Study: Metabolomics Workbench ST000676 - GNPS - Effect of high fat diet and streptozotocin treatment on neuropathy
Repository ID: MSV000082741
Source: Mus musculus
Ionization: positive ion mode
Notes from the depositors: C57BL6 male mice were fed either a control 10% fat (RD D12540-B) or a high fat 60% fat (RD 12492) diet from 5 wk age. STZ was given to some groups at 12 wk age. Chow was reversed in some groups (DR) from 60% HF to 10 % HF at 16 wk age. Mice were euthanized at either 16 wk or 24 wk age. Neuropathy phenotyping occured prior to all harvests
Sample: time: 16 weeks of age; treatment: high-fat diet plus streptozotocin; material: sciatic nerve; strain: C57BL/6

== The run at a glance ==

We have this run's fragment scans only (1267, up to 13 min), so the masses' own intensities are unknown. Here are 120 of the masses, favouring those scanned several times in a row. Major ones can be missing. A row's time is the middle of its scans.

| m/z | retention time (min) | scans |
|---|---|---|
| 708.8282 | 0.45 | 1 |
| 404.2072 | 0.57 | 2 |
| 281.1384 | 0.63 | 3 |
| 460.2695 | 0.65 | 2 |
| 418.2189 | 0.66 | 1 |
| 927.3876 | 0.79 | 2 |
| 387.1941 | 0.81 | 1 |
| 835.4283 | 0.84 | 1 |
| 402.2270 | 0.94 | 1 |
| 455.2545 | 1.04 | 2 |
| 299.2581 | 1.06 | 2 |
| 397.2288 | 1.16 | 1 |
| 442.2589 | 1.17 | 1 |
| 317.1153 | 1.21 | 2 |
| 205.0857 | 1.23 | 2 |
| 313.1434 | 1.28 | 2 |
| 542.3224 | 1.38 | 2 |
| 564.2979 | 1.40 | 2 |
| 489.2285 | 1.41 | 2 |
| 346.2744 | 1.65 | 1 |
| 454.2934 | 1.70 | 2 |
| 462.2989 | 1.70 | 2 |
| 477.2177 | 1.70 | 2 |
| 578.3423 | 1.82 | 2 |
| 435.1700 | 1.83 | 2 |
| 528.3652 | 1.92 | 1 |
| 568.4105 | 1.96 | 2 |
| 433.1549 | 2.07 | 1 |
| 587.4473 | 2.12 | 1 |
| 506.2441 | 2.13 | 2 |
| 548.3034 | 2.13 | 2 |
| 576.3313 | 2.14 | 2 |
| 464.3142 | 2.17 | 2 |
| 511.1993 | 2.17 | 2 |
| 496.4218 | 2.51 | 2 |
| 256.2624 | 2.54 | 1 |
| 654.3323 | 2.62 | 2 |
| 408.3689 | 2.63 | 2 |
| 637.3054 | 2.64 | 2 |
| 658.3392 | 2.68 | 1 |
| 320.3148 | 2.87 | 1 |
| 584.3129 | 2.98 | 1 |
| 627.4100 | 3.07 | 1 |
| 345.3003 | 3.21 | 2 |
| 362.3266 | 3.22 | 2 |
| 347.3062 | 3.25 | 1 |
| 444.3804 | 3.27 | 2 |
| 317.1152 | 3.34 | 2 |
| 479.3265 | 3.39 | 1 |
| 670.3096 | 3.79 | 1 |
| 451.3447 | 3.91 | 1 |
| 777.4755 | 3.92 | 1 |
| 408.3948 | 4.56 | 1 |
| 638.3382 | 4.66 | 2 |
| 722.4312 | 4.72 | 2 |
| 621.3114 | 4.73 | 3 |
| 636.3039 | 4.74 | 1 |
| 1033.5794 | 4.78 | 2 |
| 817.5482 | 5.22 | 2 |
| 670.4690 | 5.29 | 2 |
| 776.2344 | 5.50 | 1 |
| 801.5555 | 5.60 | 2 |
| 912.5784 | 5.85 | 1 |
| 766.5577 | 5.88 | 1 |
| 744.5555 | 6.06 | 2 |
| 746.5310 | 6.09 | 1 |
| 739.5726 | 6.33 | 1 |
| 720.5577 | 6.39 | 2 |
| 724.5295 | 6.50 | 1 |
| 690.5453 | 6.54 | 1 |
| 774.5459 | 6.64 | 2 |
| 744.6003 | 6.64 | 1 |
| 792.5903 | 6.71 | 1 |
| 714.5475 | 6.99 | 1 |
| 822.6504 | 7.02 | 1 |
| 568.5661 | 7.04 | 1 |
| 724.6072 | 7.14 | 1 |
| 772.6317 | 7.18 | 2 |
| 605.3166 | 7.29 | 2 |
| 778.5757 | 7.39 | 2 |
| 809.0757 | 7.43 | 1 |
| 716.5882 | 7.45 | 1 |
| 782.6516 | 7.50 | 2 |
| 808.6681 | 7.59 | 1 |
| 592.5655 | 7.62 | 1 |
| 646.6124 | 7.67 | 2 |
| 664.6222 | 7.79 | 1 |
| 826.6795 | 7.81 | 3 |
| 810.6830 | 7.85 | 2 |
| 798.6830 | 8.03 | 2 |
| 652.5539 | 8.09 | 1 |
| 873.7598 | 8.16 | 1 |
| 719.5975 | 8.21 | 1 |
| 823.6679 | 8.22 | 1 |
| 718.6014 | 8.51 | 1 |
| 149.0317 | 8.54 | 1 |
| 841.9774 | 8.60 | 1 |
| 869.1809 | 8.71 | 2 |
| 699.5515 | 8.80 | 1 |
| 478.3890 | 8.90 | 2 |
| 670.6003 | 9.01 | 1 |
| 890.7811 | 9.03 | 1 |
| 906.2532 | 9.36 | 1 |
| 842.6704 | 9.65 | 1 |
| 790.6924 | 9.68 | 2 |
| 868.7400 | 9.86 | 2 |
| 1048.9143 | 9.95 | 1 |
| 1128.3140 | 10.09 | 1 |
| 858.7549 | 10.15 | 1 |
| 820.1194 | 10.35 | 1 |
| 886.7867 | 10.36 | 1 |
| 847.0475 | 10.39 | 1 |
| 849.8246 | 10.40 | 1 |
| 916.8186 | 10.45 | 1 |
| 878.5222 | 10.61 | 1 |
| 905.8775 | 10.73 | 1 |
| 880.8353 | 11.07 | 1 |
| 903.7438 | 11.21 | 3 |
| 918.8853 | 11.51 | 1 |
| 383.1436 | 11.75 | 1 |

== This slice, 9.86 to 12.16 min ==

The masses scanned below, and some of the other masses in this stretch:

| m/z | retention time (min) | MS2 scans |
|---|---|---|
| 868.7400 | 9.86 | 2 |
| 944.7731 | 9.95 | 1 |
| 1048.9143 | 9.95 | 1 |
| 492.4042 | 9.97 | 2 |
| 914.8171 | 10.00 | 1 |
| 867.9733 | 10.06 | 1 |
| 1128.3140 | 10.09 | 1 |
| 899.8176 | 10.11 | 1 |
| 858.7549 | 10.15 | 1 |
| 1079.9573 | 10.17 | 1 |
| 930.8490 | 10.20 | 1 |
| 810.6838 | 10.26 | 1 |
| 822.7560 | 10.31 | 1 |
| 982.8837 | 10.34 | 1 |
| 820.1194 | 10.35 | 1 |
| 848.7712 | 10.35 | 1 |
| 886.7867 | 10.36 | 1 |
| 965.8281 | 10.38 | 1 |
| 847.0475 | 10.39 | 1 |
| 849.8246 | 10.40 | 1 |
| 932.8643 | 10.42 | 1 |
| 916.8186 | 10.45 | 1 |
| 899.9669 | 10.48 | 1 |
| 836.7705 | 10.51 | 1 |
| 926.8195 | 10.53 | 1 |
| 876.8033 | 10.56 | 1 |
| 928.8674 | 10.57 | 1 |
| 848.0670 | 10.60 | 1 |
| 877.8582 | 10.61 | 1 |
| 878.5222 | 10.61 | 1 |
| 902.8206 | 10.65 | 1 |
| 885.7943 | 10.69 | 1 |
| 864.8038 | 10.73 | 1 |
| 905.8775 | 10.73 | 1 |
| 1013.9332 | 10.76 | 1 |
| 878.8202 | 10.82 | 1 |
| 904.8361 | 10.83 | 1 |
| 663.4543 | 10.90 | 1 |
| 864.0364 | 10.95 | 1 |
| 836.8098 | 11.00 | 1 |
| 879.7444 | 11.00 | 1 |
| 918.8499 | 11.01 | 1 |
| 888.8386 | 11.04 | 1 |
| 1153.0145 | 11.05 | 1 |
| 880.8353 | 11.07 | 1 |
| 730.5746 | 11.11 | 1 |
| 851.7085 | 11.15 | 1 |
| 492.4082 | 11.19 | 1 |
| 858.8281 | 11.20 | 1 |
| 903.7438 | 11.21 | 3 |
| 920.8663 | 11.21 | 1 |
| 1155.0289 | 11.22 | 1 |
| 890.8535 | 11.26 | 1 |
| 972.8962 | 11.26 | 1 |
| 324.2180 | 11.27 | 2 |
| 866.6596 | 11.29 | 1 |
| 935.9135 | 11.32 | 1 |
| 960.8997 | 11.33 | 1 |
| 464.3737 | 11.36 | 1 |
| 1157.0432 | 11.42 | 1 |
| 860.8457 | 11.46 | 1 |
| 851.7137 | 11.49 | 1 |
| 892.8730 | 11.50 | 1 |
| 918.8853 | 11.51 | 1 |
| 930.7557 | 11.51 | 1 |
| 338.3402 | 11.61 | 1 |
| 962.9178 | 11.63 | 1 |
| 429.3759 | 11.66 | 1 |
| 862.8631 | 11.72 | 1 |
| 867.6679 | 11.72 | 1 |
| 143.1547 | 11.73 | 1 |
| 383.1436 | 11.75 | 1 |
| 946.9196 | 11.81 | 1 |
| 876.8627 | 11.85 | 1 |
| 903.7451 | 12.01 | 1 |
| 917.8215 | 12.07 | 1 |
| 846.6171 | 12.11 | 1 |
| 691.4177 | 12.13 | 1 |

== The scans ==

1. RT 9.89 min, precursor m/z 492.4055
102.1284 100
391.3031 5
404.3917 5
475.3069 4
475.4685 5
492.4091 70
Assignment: By mass alone: 102.1284 C6H16N+. Formula candidates: C30H54NO4+, score 0.57. If right, neutral C30H53NO4, [M+H]+.

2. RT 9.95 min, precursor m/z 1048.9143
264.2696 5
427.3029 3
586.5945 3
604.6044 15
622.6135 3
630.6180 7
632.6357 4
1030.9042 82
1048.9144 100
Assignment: Tentative composition C64H122NO9+. Class: Sphingolipids.
Peaks:
1048.9144 precursor
1030.9042 C64H120NO8+
632.6357 C42H82NO2+
630.6180 C42H80NO2+
604.6044 C40H78NO2+
264.2696 C18H34N+

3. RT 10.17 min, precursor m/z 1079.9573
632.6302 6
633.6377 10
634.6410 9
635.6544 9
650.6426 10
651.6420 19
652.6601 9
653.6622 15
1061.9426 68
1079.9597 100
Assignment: Tentative composition C65H127N2O9+. Another ion of the same compound would help confirm this.
Peaks:
1079.9597 precursor
1061.9426 C65H125N2O8+
653.6622 C46H85O+
652.6601 C42H86NO3+
651.6420 C41H83N2O3+
650.6426 C42H84NO3+
632.6302 C42H82NO2+

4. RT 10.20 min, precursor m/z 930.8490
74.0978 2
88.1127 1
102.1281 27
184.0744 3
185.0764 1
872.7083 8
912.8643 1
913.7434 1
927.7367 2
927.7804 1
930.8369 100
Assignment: Tentative composition C59H112NO6+. A better scan would help confirm this.

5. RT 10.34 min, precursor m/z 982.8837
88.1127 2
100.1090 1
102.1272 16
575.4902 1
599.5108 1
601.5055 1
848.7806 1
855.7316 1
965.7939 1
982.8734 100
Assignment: Tentative composition C63H116NO6+.
Peaks:
982.8734 precursor
848.7806 C57H102NO3+

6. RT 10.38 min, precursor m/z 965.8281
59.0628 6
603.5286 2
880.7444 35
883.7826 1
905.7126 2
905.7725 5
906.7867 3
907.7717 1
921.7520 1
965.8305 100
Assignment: Tentative composition C61H109N2O6+. Another ion of the same compound would help confirm this.

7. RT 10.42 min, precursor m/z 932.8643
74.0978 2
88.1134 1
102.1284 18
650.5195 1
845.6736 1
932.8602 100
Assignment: Tentative composition C59H114NO6+. A better scan would help confirm this.

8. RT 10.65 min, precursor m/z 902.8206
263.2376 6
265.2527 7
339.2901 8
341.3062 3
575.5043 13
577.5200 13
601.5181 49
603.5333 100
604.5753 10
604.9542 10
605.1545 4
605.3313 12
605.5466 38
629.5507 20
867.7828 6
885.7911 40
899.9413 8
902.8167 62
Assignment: Level 3: TG 54:3 | C57H104O6 | [M+NH4]+.
Peaks:
902.8167 precursor
885.7911 C57H105O6+
867.7828 C57H103O5+
629.5507 C41H73O4+
605.5466 C39H73O4+
603.5333 C39H71O4+
601.5181 C39H69O4+
577.5200 C37H69O4+
575.5043 C37H67O4+
339.2901 C21H39O3+
265.2527 C18H33O+
263.2376 C18H31O+

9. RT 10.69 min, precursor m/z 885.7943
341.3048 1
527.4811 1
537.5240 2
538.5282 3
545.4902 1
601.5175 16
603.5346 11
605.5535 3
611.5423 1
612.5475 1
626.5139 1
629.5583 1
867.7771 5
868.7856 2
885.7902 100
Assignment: Elutes with scan 8, and together they fit one molecule, C57H104O6, as [M+NH4]+ there and [M+H]+ here. So this ion is probably C57H105O6+.
Peaks:
885.7902 precursor
868.7856 C57H104O5+•
867.7771 C57H103O5+
605.5535 C39H73O4+
603.5346 C39H71O4+
601.5175 C39H69O4+
545.4902 C36H65O3+
537.5240 C35H69O3+
527.4811 C36H63O2+
341.3048 C21H41O3+

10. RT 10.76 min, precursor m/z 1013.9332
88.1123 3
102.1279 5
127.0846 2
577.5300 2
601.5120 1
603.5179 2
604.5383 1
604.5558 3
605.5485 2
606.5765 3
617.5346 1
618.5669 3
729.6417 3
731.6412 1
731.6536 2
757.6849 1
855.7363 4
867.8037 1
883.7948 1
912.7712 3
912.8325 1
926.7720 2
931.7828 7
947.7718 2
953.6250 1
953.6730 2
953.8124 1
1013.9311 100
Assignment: Tentative composition C65H122NO6+. The selected precursor is its M+1 isotope peak.

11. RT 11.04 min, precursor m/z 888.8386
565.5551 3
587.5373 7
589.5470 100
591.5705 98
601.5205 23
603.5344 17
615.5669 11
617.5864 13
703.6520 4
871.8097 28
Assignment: Ion formula C57H110NO5+; adduct and structure open. Class: Glycerolipids.
Peaks:
871.8097 C57H107O5+
617.5864 C41H77O3+
615.5669 C41H75O3+
603.5344 C39H71O4+
591.5705 C39H75O3+
587.5373 C39H71O3+

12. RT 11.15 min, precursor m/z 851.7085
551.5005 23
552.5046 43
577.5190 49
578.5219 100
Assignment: Tentative composition C53H96NaO6+.

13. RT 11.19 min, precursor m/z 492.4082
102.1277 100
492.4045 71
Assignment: Tentative composition C30H54NO4+.

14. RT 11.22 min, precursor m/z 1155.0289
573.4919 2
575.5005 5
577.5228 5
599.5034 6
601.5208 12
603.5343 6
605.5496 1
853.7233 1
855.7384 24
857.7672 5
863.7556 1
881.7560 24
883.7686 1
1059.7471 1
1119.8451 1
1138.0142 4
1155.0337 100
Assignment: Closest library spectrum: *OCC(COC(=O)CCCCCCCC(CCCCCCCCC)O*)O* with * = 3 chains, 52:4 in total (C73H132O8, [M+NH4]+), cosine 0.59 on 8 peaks; too weak to name it.

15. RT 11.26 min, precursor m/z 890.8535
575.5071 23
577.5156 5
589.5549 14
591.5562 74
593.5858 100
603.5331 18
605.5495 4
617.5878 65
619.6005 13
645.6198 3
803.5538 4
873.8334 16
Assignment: Tentative composition C57H112NO5+.
Peaks:
619.6005 C41H79O3+
617.5878 C41H77O3+
593.5858 C39H77O3+
589.5549 C39H73O3+
577.5156 C37H69O4+

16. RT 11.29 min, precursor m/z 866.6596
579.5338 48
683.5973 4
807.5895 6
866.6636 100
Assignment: Tentatively the lipid PC 40:1 (C48H94NO8P, [M+Na]+). A better scan would help confirm this.
Peaks:
866.6636 precursor
807.5895 C45H85NaO8P+

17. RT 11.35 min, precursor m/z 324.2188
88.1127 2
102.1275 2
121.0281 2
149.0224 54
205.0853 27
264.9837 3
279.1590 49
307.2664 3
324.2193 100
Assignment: Precursor loses C2H7N to 279.1590. Formula candidates: C18H30NO4+, score 0.49.

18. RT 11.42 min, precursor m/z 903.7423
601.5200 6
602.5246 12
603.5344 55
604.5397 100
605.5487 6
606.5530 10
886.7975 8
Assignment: Tentative composition C57H100NaO6+.
Peaks:
601.5200 C39H69O4+

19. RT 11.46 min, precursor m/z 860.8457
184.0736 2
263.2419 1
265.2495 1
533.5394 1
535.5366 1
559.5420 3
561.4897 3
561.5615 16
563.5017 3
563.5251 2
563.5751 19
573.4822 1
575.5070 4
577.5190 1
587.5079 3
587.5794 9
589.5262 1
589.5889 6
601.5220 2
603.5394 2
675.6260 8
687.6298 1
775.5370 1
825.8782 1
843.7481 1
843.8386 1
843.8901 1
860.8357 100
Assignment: Tentative composition C56H110NO4+.
Peaks:
860.8357 precursor
675.6260 C44H83O4+
589.5889 C40H77O2+
563.5751 C38H75O2+
563.5017 C36H67O4+
561.5615 C38H73O2+
559.5420 C38H71O2+

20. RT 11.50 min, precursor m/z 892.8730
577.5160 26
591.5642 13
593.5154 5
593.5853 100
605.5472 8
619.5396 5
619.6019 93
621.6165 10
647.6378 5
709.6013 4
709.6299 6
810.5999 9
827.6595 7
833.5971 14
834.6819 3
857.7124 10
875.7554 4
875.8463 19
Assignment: Tentative composition C57H114NO5+.
Peaks:
875.8463 C57H111O5+
621.6165 C41H81O3+
619.6019 C41H79O3+
593.5853 C39H77O3+

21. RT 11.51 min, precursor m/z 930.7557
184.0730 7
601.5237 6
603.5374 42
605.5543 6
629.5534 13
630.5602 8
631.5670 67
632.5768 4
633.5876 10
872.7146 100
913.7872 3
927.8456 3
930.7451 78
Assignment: Tentative composition C60H100NO6+.
Peaks:
930.7451 precursor
872.7146 C57H94NO5+
633.5876 C44H75NO+•
631.5670 C41H75O4+
630.5602 C44H72NO+

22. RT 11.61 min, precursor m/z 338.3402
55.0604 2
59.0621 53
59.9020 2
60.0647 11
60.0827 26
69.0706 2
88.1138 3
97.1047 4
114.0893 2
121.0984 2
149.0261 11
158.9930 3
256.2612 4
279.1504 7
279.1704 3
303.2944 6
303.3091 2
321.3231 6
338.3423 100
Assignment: Tentative composition C22H44NO+. A better scan would help confirm this.

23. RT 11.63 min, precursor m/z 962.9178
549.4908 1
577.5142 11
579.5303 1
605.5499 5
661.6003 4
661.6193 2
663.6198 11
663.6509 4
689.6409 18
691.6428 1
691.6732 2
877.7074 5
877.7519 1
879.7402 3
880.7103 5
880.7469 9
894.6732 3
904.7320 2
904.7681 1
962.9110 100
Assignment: Tentative composition C61H120NO6+. A better scan would help confirm this.

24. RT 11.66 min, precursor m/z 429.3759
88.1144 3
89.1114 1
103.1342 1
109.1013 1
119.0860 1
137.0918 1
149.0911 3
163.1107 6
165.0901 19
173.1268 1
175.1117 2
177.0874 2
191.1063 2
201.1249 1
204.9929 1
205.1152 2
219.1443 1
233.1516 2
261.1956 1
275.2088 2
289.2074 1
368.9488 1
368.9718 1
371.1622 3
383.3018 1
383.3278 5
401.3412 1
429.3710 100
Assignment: Ion formula C29H49O2+; adduct and structure open. A better scan would help confirm this.
Peaks:
429.3710 precursor
401.3412 C27H45O2+
191.1063 C12H15O2+
175.1117 C12H15O+
165.0901 C10H13O2+
163.1107 C11H15O+
109.1013 C8H13+

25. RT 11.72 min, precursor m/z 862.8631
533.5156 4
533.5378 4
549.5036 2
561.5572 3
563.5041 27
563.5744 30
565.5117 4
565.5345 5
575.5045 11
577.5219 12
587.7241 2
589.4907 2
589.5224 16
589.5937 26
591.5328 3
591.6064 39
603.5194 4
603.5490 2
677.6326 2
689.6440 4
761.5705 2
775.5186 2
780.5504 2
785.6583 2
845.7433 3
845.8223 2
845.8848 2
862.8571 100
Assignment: Tentative composition C56H112NO4+. Another ion of the same compound would help confirm this.
Peaks:
862.8571 precursor
591.6064 C40H79O2+
589.5937 C40H77O2+
563.5744 C38H75O2+
561.5572 C38H73O2+

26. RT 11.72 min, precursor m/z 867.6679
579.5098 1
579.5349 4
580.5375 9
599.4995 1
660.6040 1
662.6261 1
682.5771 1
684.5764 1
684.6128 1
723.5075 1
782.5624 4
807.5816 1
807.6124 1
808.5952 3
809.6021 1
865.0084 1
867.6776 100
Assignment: Tentative composition C48H94NNaO8P+. The selected precursor is its M+1 isotope peak.

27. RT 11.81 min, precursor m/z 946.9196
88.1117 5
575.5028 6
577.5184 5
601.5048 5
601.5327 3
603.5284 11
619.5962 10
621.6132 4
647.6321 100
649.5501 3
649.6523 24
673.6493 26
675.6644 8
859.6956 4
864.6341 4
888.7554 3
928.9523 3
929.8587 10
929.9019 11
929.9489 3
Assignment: C61H120NO5+; most likely C61H116O5 as [M+NH4]+. No structure assigned. Class: Glycerolipids. A better scan would help confirm this.
Peaks:
675.6644 C45H87O3+
673.6493 C45H85O3+
649.6523 C43H85O3+
647.6321 C43H83O3+
577.5184 C37H69O4+

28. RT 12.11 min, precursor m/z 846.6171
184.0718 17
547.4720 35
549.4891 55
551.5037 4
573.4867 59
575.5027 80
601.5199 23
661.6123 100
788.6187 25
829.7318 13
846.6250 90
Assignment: C46H89NO10P+; most likely C46H88NO10P as [M+H]+. No structure assigned. Class: Glycerophospholipids.
Peaks:
846.6250 precursor
661.6123 C43H81O4+
601.5199 C39H69O4+
575.5027 C37H67O4+
573.4867 C37H65O4+
551.5037 C35H67O4+
549.4891 C35H65O4+
547.4720 C35H63O4+

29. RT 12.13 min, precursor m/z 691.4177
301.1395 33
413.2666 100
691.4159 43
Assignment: Tentative composition C40H60NaO8+.
Peaks:
691.4159 precursor
301.1395 C16H22NaO4+

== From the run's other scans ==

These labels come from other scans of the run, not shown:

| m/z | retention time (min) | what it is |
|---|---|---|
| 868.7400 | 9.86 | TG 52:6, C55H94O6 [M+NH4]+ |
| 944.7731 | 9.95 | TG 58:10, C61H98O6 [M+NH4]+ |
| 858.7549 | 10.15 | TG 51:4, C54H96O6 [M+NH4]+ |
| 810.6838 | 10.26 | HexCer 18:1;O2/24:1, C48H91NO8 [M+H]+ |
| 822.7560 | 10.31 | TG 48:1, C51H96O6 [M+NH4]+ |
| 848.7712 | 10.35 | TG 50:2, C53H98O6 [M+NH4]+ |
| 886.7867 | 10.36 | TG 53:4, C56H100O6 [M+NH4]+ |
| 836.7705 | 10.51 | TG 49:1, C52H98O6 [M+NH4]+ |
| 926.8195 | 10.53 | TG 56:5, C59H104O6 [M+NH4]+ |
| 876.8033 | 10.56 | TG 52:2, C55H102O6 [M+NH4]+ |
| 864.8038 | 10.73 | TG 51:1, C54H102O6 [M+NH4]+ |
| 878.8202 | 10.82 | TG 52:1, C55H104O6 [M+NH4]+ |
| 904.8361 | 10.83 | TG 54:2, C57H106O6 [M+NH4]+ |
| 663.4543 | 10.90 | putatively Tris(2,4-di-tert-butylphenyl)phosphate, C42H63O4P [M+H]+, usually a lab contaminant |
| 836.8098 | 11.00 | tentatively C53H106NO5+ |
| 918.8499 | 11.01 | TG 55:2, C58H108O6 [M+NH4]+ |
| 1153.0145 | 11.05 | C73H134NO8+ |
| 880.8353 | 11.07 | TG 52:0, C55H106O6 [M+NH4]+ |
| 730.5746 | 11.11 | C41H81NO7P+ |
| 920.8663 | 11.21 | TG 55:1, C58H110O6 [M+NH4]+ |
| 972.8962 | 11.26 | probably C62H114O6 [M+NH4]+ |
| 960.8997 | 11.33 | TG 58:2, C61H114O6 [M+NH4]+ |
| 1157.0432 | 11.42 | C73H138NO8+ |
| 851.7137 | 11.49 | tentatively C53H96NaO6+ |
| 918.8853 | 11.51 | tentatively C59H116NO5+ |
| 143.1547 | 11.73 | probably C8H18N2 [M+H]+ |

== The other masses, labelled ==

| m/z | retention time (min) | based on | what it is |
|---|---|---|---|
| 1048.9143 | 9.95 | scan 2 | tentatively C64H122NO9+ |
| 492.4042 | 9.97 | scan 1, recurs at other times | unlabelled (perhaps background, or a peak's tail) |
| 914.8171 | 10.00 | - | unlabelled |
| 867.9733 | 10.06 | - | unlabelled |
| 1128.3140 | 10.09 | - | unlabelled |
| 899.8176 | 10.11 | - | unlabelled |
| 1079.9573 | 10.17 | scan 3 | tentatively C65H127N2O9+ |
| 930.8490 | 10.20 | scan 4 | tentatively C59H112NO6+ |
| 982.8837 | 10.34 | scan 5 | tentatively C63H116NO6+ |
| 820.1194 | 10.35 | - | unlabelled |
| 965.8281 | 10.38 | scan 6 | tentatively C61H109N2O6+ |
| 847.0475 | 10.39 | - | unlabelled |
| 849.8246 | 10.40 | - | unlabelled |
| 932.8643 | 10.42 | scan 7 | tentatively C59H114NO6+ |
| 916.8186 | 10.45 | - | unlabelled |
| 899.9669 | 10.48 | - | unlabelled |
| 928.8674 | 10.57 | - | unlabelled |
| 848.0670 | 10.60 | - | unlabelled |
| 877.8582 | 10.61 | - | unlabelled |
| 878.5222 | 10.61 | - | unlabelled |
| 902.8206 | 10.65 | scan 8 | TG 54:3, C57H104O6 [M+NH4]+ |
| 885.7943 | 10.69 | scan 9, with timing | probably [M+H]+ of the molecule that gives 902.8206 (TG 54:3) |
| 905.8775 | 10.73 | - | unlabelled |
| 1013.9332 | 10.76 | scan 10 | perhaps an isotope peak of C65H122NO6+ |
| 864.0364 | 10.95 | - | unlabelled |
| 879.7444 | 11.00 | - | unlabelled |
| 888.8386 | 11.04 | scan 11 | C57H110NO5+ |
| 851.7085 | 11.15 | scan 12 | tentatively C53H96NaO6+ |
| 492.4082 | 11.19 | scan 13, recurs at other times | tentatively C30H54NO4+ (perhaps background, or a peak's tail) |
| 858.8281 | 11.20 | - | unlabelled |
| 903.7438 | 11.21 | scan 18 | tentatively C57H100NaO6+ |
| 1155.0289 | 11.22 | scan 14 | unlabelled |
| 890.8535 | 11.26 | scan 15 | tentatively C57H112NO5+ |
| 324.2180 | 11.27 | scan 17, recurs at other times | unlabelled (perhaps background, or a peak's tail) |
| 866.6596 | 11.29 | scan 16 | tentatively PC 40:1, C48H94NO8P [M+Na]+ |
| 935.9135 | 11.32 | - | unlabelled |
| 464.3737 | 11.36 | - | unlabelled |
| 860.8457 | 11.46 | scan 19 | tentatively C56H110NO4+ |
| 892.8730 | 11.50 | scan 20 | tentatively C57H114NO5+ |
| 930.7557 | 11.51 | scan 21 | tentatively C60H100NO6+ |
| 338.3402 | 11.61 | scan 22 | tentatively C22H44NO+ |
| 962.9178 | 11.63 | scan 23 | tentatively C61H120NO6+ |
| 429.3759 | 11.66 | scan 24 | probably C29H49O2+ |
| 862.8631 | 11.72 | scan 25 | tentatively C56H112NO4+ |
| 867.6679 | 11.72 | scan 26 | perhaps an isotope peak of C48H94NNaO8P+ |
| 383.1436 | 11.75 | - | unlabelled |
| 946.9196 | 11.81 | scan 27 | probably C61H116O5 [M+NH4]+ |
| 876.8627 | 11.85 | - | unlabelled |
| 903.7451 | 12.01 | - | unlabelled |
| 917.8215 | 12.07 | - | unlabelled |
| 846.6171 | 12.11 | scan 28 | probably C46H88NO10P [M+H]+ |
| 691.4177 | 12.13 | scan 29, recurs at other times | tentatively C40H60NaO8+ (perhaps background, or a peak's tail) |

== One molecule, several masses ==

- At 10.65 min, 2 masses probably come from one molecule, TG 54:3 (C57H104O6): 902.8206 [M+NH4]+ and 885.7943 [M+H]+.